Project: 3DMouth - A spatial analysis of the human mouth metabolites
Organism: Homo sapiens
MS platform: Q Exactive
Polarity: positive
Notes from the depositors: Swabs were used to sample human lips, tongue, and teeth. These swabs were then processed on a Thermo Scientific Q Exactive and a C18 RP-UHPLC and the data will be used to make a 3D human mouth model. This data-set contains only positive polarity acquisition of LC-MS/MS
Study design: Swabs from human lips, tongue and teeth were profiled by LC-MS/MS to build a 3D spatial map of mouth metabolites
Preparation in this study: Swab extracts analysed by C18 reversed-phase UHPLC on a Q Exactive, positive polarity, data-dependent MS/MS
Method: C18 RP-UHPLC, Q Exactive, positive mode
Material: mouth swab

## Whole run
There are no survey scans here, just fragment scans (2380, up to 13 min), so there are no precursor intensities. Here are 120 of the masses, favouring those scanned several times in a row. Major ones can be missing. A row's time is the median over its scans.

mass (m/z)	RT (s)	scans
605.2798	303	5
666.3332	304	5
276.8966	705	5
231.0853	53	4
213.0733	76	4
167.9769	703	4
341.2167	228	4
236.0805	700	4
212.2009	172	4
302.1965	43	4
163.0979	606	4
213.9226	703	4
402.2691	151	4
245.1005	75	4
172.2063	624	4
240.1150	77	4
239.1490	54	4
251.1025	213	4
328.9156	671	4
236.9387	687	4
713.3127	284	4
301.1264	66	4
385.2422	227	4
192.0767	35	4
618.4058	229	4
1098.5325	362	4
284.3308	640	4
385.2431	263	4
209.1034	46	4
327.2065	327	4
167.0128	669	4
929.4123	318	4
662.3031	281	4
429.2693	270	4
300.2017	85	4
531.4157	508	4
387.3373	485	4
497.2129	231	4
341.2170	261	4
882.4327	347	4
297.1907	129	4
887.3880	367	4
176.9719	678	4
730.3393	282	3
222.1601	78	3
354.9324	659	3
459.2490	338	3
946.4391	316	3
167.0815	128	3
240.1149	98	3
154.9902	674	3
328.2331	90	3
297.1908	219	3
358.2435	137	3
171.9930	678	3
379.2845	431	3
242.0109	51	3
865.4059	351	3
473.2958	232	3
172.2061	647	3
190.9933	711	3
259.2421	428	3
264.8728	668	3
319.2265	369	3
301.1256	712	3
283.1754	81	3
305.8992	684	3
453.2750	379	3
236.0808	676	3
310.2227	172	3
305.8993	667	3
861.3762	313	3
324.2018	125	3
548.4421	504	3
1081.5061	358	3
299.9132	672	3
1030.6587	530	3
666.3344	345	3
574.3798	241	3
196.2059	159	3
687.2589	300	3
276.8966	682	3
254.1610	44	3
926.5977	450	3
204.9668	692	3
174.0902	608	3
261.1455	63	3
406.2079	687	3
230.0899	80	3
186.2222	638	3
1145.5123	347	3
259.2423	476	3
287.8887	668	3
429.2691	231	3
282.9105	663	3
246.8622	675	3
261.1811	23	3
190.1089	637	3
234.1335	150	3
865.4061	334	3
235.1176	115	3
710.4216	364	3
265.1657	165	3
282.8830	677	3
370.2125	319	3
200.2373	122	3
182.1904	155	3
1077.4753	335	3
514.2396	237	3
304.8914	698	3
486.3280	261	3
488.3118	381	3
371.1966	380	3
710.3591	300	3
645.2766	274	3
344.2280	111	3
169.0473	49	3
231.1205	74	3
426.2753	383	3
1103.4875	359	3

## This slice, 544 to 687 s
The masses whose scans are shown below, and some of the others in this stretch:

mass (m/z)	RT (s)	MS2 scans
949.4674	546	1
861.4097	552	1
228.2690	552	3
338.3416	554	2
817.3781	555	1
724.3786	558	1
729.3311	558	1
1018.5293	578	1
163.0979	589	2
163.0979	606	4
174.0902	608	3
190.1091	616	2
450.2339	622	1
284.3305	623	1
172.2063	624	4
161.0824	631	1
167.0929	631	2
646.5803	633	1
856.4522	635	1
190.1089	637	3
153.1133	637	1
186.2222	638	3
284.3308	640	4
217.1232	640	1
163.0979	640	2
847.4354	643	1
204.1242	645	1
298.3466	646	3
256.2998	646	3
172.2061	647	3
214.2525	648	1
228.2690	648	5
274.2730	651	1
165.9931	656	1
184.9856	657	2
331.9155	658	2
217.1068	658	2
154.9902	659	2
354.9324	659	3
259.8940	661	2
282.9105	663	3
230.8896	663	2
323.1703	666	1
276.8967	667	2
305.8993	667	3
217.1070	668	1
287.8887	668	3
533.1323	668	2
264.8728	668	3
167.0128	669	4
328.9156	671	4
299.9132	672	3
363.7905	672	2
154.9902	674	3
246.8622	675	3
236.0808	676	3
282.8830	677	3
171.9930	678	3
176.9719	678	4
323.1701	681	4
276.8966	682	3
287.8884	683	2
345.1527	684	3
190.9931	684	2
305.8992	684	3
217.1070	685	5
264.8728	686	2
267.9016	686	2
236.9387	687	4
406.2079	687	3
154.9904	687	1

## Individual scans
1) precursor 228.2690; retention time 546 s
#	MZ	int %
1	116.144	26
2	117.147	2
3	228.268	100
The ion is C15H34N+.
Assigned peaks: m/z 228.268 C15H34N+ (precursor); m/z 116.144 C7H18N+

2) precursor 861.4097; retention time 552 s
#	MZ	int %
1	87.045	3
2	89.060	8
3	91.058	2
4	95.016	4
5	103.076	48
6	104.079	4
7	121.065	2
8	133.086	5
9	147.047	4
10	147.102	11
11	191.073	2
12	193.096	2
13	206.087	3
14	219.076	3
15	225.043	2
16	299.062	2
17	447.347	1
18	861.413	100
Fragments with one fitting formula: 89.060 C4H9O2+, 87.045 C4H7O2+. Often a marker: 89.060 (polyethylene glycol unit); isomers are possible. Formula: undetermined. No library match.

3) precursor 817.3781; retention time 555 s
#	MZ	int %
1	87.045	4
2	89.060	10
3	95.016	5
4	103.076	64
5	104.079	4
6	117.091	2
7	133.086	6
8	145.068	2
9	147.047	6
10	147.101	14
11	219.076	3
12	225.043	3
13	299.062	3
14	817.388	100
Fragments with one fitting formula: 89.060 C4H9O2+, 87.045 C4H7O2+. Often a marker: 89.060 (polyethylene glycol unit); isomers are possible. Formula: undetermined. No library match.

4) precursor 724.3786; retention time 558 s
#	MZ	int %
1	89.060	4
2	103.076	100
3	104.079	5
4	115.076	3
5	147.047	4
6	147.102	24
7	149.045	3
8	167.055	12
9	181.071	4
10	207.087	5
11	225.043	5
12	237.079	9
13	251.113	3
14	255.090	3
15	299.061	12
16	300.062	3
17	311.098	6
Formula candidates: C33H58NO16+, score 0.18; C30H62NO16S+, score 0.15. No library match.

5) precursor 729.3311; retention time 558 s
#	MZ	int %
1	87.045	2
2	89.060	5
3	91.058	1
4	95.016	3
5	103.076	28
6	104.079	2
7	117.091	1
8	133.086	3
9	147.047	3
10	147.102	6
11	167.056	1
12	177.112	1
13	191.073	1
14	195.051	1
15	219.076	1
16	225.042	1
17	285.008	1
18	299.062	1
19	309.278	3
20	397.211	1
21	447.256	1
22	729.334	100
Fragments with one fitting formula: 89.060 C4H9O2+, 87.045 C4H7O2+. Often a marker: 89.060 (polyethylene glycol unit); isomers are possible. Formula: undetermined. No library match.

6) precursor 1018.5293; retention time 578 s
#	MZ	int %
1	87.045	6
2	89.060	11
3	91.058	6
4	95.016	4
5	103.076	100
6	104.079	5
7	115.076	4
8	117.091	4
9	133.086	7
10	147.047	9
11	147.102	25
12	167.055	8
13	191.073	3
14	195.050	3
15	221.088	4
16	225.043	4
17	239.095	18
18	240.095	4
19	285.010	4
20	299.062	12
Fragments with one fitting formula: 89.060 C4H9O2+, 87.045 C4H7O2+. Formula: undetermined. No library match.

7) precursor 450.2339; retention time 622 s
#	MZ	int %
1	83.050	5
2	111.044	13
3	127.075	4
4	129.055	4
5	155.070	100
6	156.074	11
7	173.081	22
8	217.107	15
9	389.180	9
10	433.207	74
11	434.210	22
[M+NH4]+ of C20H32O10, probably 1,4,7,14,17,20-hexaoxacyclohexacosane-8,13,21,26-tetrone, O=C1CCCCC(=O)OCCOCCOC(=O)CCCCC(=O)OCCOCCO1. Class: Carboxylic acids and derivatives.
Structure candidates for C20H32O10 [M+NH4]+, most likely first: 1,4,7,14,17,20-hexaoxacyclohexacosane-8,13,21,26-tetrone, O=C1CCCCC(=O)OCCOCCOC(=O)CCCCC(=O)OCCOCCO1: 0.74; not listed: 0.26
Assigned peaks: m/z 433.207 C20H33O10+ (loss of NH3); m/z 389.180 C18H29O9+ (loss of C2H7NO); m/z 217.107 C10H17O5+; m/z 173.081 C8H13O4+; m/z 111.044 C6H7O2+; m/z 83.050 C5H7O+

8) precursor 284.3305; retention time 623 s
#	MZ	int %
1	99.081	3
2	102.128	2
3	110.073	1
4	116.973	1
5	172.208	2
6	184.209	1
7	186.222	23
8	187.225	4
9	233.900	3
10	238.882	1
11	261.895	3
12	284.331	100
Best ion formula, uncertain: C19H42N+. A better scan would help confirm this.
Assigned peaks: m/z 284.331 C19H42N+ (precursor); m/z 186.222 C12H28N+ (loss of C7H14); m/z 172.208 C11H26N+; m/z 102.128 C6H16N+

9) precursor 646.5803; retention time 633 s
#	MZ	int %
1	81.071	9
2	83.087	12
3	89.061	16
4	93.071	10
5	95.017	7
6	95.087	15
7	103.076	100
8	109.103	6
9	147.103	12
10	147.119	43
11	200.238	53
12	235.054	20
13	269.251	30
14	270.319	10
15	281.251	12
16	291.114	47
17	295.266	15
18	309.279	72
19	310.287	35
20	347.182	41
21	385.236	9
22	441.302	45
Best ion formula, uncertain: C41H76NO4+. A better scan would help confirm this.
Assigned peaks: m/z 309.279 C20H37O2+; m/z 295.266 C19H35O2+; m/z 281.251 C18H33O2+; m/z 270.319 C18H40N+; m/z 269.251 C17H33O2+; m/z 200.238 C13H30N+; m/z 147.119 C11H15+; m/z 147.103 C7H15O3+; m/z 109.103 C8H13+; m/z 103.076 C5H11O2+; m/z 95.087 C7H11+; m/z 93.071 C7H9+; m/z 83.087 C6H11+; m/z 81.071 C6H9+

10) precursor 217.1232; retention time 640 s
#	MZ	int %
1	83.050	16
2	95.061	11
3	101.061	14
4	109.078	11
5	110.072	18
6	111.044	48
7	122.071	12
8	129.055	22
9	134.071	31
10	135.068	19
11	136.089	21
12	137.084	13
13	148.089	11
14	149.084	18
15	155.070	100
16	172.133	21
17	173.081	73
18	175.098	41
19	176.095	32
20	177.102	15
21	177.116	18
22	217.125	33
Fragments with one fitting formula: 109.078 C6H9N2+. Formula: undetermined. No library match.

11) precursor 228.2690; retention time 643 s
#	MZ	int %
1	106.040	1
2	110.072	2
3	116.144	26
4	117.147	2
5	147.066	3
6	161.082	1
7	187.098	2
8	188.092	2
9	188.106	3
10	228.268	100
The ion is C15H34N+. Class: Organonitrogen compounds.
Assigned peaks: m/z 228.268 C15H34N+ (precursor); m/z 116.144 C7H18N+

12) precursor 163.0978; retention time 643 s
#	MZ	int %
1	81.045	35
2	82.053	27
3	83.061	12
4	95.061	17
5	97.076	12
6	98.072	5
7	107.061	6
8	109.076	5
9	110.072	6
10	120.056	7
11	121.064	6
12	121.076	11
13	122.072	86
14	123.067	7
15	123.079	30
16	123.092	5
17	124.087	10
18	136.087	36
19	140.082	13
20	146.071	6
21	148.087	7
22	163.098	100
The ion is C8H11N4+.
Assigned peaks: m/z 163.098 C8H11N4+ (precursor); m/z 146.071 C8H8N3+ (loss of NH3); m/z 136.087 C7H10N3+ (loss of HCN); m/z 124.087 C6H10N3+ (loss of C2HN); m/z 123.092 C7H11N2+ (loss of CN2); m/z 123.067 C5H7N4+ (loss of C3H4); m/z 122.072 C6H8N3+ (loss of C2H3N); m/z 121.076 C7H9N2+ (loss of CH2N2); m/z 120.056 C6H6N3+ (loss of C2H5N); m/z 110.072 C5H8N3+ (loss of C3H3N); m/z 109.076 C6H9N2+ (loss of C2H2N2); m/z 107.061 C6H7N2+ (loss of C2H4N2); m/z 98.072 C4H8N3+ (loss of C4H3N); m/z 97.076 C5H9N2+ (loss of C3H2N2); m/z 95.061 C5H7N2+ (loss of C3H4N2); m/z 83.061 C4H7N2+ (loss of C4H4N2); m/z 81.045 C4H5N2+ (loss of C4H6N2)

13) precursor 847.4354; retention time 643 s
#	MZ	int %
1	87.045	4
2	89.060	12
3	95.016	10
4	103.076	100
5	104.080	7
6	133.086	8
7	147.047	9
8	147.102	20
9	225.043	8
Best ion formula, uncertain: C38H71O18S+.
Structure candidates for C38H70O18S [M+H]+, most likely first: COCCOCCOCCOCCOCCOCCOCCOCCOCCOCCOCCOCCOCCOCCOCCOS(=O)(=O)c1ccc(C)cc1: 0.11; not listed: 0.89
Assigned peaks: m/z 225.043 C7H13O6S+; m/z 147.102 C7H15O3+; m/z 147.047 C6H11O2S+; m/z 103.076 C5H11O2+; m/z 95.016 C2H7O2S+; m/z 89.060 C4H9O2+; m/z 87.045 C4H7O2+

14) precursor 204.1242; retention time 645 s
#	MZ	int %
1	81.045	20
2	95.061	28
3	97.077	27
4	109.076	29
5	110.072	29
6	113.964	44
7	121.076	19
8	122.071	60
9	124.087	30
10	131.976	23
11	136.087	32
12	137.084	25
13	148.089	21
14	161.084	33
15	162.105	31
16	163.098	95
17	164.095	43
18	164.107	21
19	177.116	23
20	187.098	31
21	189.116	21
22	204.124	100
The ion is C10H14N5+. A better scan would help confirm this.
Assigned peaks: m/z 204.124 C10H14N5+ (precursor); m/z 187.098 C10H11N4+ (loss of NH3); m/z 164.095 C7H10N5+ (loss of C3H4); m/z 163.098 C8H11N4+ (loss of C2H3N); m/z 161.084 C8H9N4+ (loss of C2H5N); m/z 148.089 C8H10N3+ (loss of C2H4N2); m/z 137.084 C6H9N4+ (loss of C4H5N); m/z 136.087 C7H10N3+ (loss of C3H4N2); m/z 124.087 C6H10N3+ (loss of C4H4N2); m/z 122.071 C6H8N3+ (loss of C4H6N2); m/z 121.076 C7H9N2+ (loss of C3H5N3); m/z 110.072 C5H8N3+ (loss of C5H6N2); m/z 109.076 C6H9N2+ (loss of C4H5N3); m/z 97.077 C5H9N2+; m/z 95.061 C5H7N2+; m/z 81.045 C4H5N2+

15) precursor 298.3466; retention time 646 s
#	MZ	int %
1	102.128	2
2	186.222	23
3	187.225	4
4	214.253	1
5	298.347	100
The ion is C20H44N+. Class: Organonitrogen compounds.
Assigned peaks: m/z 298.347 C20H44N+ (precursor); m/z 186.222 C12H28N+; m/z 102.128 C6H16N+

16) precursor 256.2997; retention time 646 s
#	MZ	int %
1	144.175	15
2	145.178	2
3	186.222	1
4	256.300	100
The ion is C17H38N+. Class: Organonitrogen compounds.
Assigned peaks: m/z 256.300 C17H38N+ (precursor); m/z 186.222 C12H28N+ (loss of C5H10); m/z 144.175 C9H22N+

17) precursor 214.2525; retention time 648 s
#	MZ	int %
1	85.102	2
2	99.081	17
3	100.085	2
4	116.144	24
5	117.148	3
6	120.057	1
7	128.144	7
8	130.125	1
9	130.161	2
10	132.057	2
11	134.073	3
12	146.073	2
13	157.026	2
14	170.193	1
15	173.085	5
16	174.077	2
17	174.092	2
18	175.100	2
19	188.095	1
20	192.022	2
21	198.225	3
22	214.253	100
Best ion formula, uncertain: C14H32N+. Class: Organonitrogen compounds. A better scan would help confirm this.
Assigned peaks: m/z 214.253 C14H32N+ (precursor); m/z 130.161 C8H20N+ (loss of C6H12); m/z 128.144 C8H18N+ (loss of C6H14); m/z 116.144 C7H18N+ (loss of C7H14); m/z 85.102 C6H13+

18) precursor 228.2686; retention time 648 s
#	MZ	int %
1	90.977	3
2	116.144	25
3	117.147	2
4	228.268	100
The ion is C15H34N+. Class: Organonitrogen compounds.
Assigned peaks: m/z 228.268 C15H34N+ (precursor); m/z 116.144 C7H18N+

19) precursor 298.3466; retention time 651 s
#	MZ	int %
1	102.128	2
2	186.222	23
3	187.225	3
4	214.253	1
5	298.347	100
The ion is C20H44N+. Class: Organonitrogen compounds.
Assigned peaks: m/z 298.347 C20H44N+ (precursor); m/z 186.222 C12H28N+; m/z 102.128 C6H16N+

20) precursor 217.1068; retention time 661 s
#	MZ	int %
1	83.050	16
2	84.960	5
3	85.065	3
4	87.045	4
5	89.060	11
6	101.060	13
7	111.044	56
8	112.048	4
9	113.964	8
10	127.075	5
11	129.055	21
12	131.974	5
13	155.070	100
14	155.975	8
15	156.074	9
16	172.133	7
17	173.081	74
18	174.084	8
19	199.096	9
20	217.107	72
The ion is C10H17O5+.
Assigned peaks: m/z 217.107 C10H17O5+ (precursor); m/z 199.096 C10H15O4+ (loss of H2O); m/z 173.081 C8H13O4+ (loss of C2H4O); m/z 129.055 C6H9O3+ (loss of C4H8O2); m/z 127.075 C7H11O2+ (loss of C3H6O3); m/z 111.044 C6H7O2+; m/z 101.060 C5H9O2+; m/z 89.060 C4H9O2+; m/z 83.050 C5H7O+

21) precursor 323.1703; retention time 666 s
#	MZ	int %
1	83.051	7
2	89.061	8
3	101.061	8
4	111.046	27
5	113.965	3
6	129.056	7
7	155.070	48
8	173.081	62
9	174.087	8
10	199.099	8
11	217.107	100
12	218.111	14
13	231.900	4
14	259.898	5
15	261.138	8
The ion is C14H27O8+. Class: Fatty Acyls.
Assigned peaks: m/z 217.107 C10H17O5+; m/z 173.081 C8H13O4+; m/z 129.056 C6H9O3+; m/z 111.046 C6H7O2+; m/z 101.061 C5H9O2+; m/z 89.061 C4H9O2+; m/z 83.051 C5H7O+

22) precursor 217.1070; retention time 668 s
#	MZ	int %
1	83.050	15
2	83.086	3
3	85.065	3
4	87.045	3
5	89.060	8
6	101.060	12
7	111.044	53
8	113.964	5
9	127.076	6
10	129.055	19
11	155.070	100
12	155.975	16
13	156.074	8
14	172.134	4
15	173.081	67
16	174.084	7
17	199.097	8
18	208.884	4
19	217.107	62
The ion is C10H17O5+.
Assigned peaks: m/z 217.107 C10H17O5+ (precursor); m/z 199.097 C10H15O4+ (loss of H2O); m/z 173.081 C8H13O4+ (loss of C2H4O); m/z 129.055 C6H9O3+ (loss of C4H8O2); m/z 127.076 C7H11O2+ (loss of C3H6O3); m/z 111.044 C6H7O2+; m/z 101.060 C5H9O2+; m/z 89.060 C4H9O2+; m/z 83.050 C5H7O+

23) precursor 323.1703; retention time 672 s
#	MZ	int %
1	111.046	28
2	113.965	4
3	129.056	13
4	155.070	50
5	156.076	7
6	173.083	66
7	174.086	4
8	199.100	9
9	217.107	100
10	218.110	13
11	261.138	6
The ion is C14H27O8+. Class: Fatty Acyls.
Assigned peaks: m/z 217.107 C10H17O5+; m/z 129.056 C6H9O3+; m/z 111.046 C6H7O2+

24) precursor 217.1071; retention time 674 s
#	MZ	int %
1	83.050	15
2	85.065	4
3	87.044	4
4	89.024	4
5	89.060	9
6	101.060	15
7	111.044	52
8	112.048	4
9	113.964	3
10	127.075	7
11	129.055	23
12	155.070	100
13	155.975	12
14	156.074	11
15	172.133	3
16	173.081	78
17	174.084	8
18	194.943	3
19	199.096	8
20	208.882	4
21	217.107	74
The ion is C10H17O5+.
Assigned peaks: m/z 217.107 C10H17O5+ (precursor); m/z 199.096 C10H15O4+ (loss of H2O); m/z 173.081 C8H13O4+ (loss of C2H4O); m/z 129.055 C6H9O3+ (loss of C4H8O2); m/z 127.075 C7H11O2+ (loss of C3H6O3); m/z 111.044 C6H7O2+; m/z 101.060 C5H9O2+; m/z 89.060 C4H9O2+; m/z 83.050 C5H7O+

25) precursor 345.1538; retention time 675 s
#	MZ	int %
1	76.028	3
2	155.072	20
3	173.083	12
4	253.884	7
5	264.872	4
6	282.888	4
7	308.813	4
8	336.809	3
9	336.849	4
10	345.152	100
The ion is C16H25O8+. This ion alone may not settle the call.
Assigned peaks: m/z 345.152 C16H25O8+ (precursor); m/z 173.083 C8H13O4+

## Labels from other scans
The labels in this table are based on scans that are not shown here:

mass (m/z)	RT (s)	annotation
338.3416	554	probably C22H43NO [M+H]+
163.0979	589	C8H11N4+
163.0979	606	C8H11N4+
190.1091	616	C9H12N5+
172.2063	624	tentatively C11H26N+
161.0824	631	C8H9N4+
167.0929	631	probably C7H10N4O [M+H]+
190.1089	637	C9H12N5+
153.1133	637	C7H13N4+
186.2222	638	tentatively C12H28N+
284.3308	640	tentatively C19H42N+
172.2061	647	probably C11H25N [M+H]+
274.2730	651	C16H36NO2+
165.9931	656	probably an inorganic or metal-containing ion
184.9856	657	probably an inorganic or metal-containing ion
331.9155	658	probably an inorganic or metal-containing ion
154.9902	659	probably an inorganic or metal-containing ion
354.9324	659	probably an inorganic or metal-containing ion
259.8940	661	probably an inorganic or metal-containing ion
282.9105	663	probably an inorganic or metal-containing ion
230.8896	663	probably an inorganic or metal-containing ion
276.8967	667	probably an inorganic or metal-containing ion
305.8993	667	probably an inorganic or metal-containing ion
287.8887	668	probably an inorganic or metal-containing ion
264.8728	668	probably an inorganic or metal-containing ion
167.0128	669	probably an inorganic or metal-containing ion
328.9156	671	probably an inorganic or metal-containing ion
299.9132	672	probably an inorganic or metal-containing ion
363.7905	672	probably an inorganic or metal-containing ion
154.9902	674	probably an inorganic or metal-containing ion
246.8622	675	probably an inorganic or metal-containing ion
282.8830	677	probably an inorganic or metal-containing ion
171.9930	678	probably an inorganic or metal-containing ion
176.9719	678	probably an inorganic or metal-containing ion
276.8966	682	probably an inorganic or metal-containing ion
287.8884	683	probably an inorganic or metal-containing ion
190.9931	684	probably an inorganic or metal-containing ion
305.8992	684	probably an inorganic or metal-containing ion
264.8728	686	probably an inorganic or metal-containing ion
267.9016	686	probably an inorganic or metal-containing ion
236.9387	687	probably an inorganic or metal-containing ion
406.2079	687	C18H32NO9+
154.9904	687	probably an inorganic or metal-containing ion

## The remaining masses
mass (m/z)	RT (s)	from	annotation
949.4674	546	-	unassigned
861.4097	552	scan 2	unassigned
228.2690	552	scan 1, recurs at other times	C15H34N+ (perhaps background, or a peak's tail)
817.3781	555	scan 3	unassigned
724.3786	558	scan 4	unassigned
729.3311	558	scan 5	unassigned
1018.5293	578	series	likely an ethoxylated polymer, in a series with steps of C2H4O
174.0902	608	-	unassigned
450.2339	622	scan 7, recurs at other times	likely 1,4,7,14,17,20-hexaoxacyclohexacosane-8,13,21,26-tetrone, C20H32O10 [M+NH4]+, usually a lab contaminant (perhaps background, or a peak's tail)
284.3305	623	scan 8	tentatively C19H42N+
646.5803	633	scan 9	tentatively C41H76NO4+
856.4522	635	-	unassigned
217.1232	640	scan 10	unassigned
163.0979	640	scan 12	C8H11N4+
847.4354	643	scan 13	tentatively C38H71O18S+
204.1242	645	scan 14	probably C10H14N5+
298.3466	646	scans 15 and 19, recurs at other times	C20H44N+ (perhaps background, or a peak's tail)
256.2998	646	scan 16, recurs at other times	C17H38N+ (perhaps background, or a peak's tail)
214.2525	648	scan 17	tentatively C14H32N+
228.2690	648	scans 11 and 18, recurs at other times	C15H34N+ (perhaps background, or a peak's tail)
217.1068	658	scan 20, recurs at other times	C10H17O5+ (perhaps background, or a peak's tail)
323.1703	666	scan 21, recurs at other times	C14H27O8+ (perhaps background, or a peak's tail)
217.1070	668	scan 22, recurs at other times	C10H17O5+ (perhaps background, or a peak's tail)
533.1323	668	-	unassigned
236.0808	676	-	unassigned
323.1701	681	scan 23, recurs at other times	C14H27O8+ (perhaps background, or a peak's tail)
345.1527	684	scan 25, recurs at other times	probably C16H25O8+ (perhaps background, or a peak's tail)
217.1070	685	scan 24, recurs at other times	C10H17O5+ (perhaps background, or a peak's tail)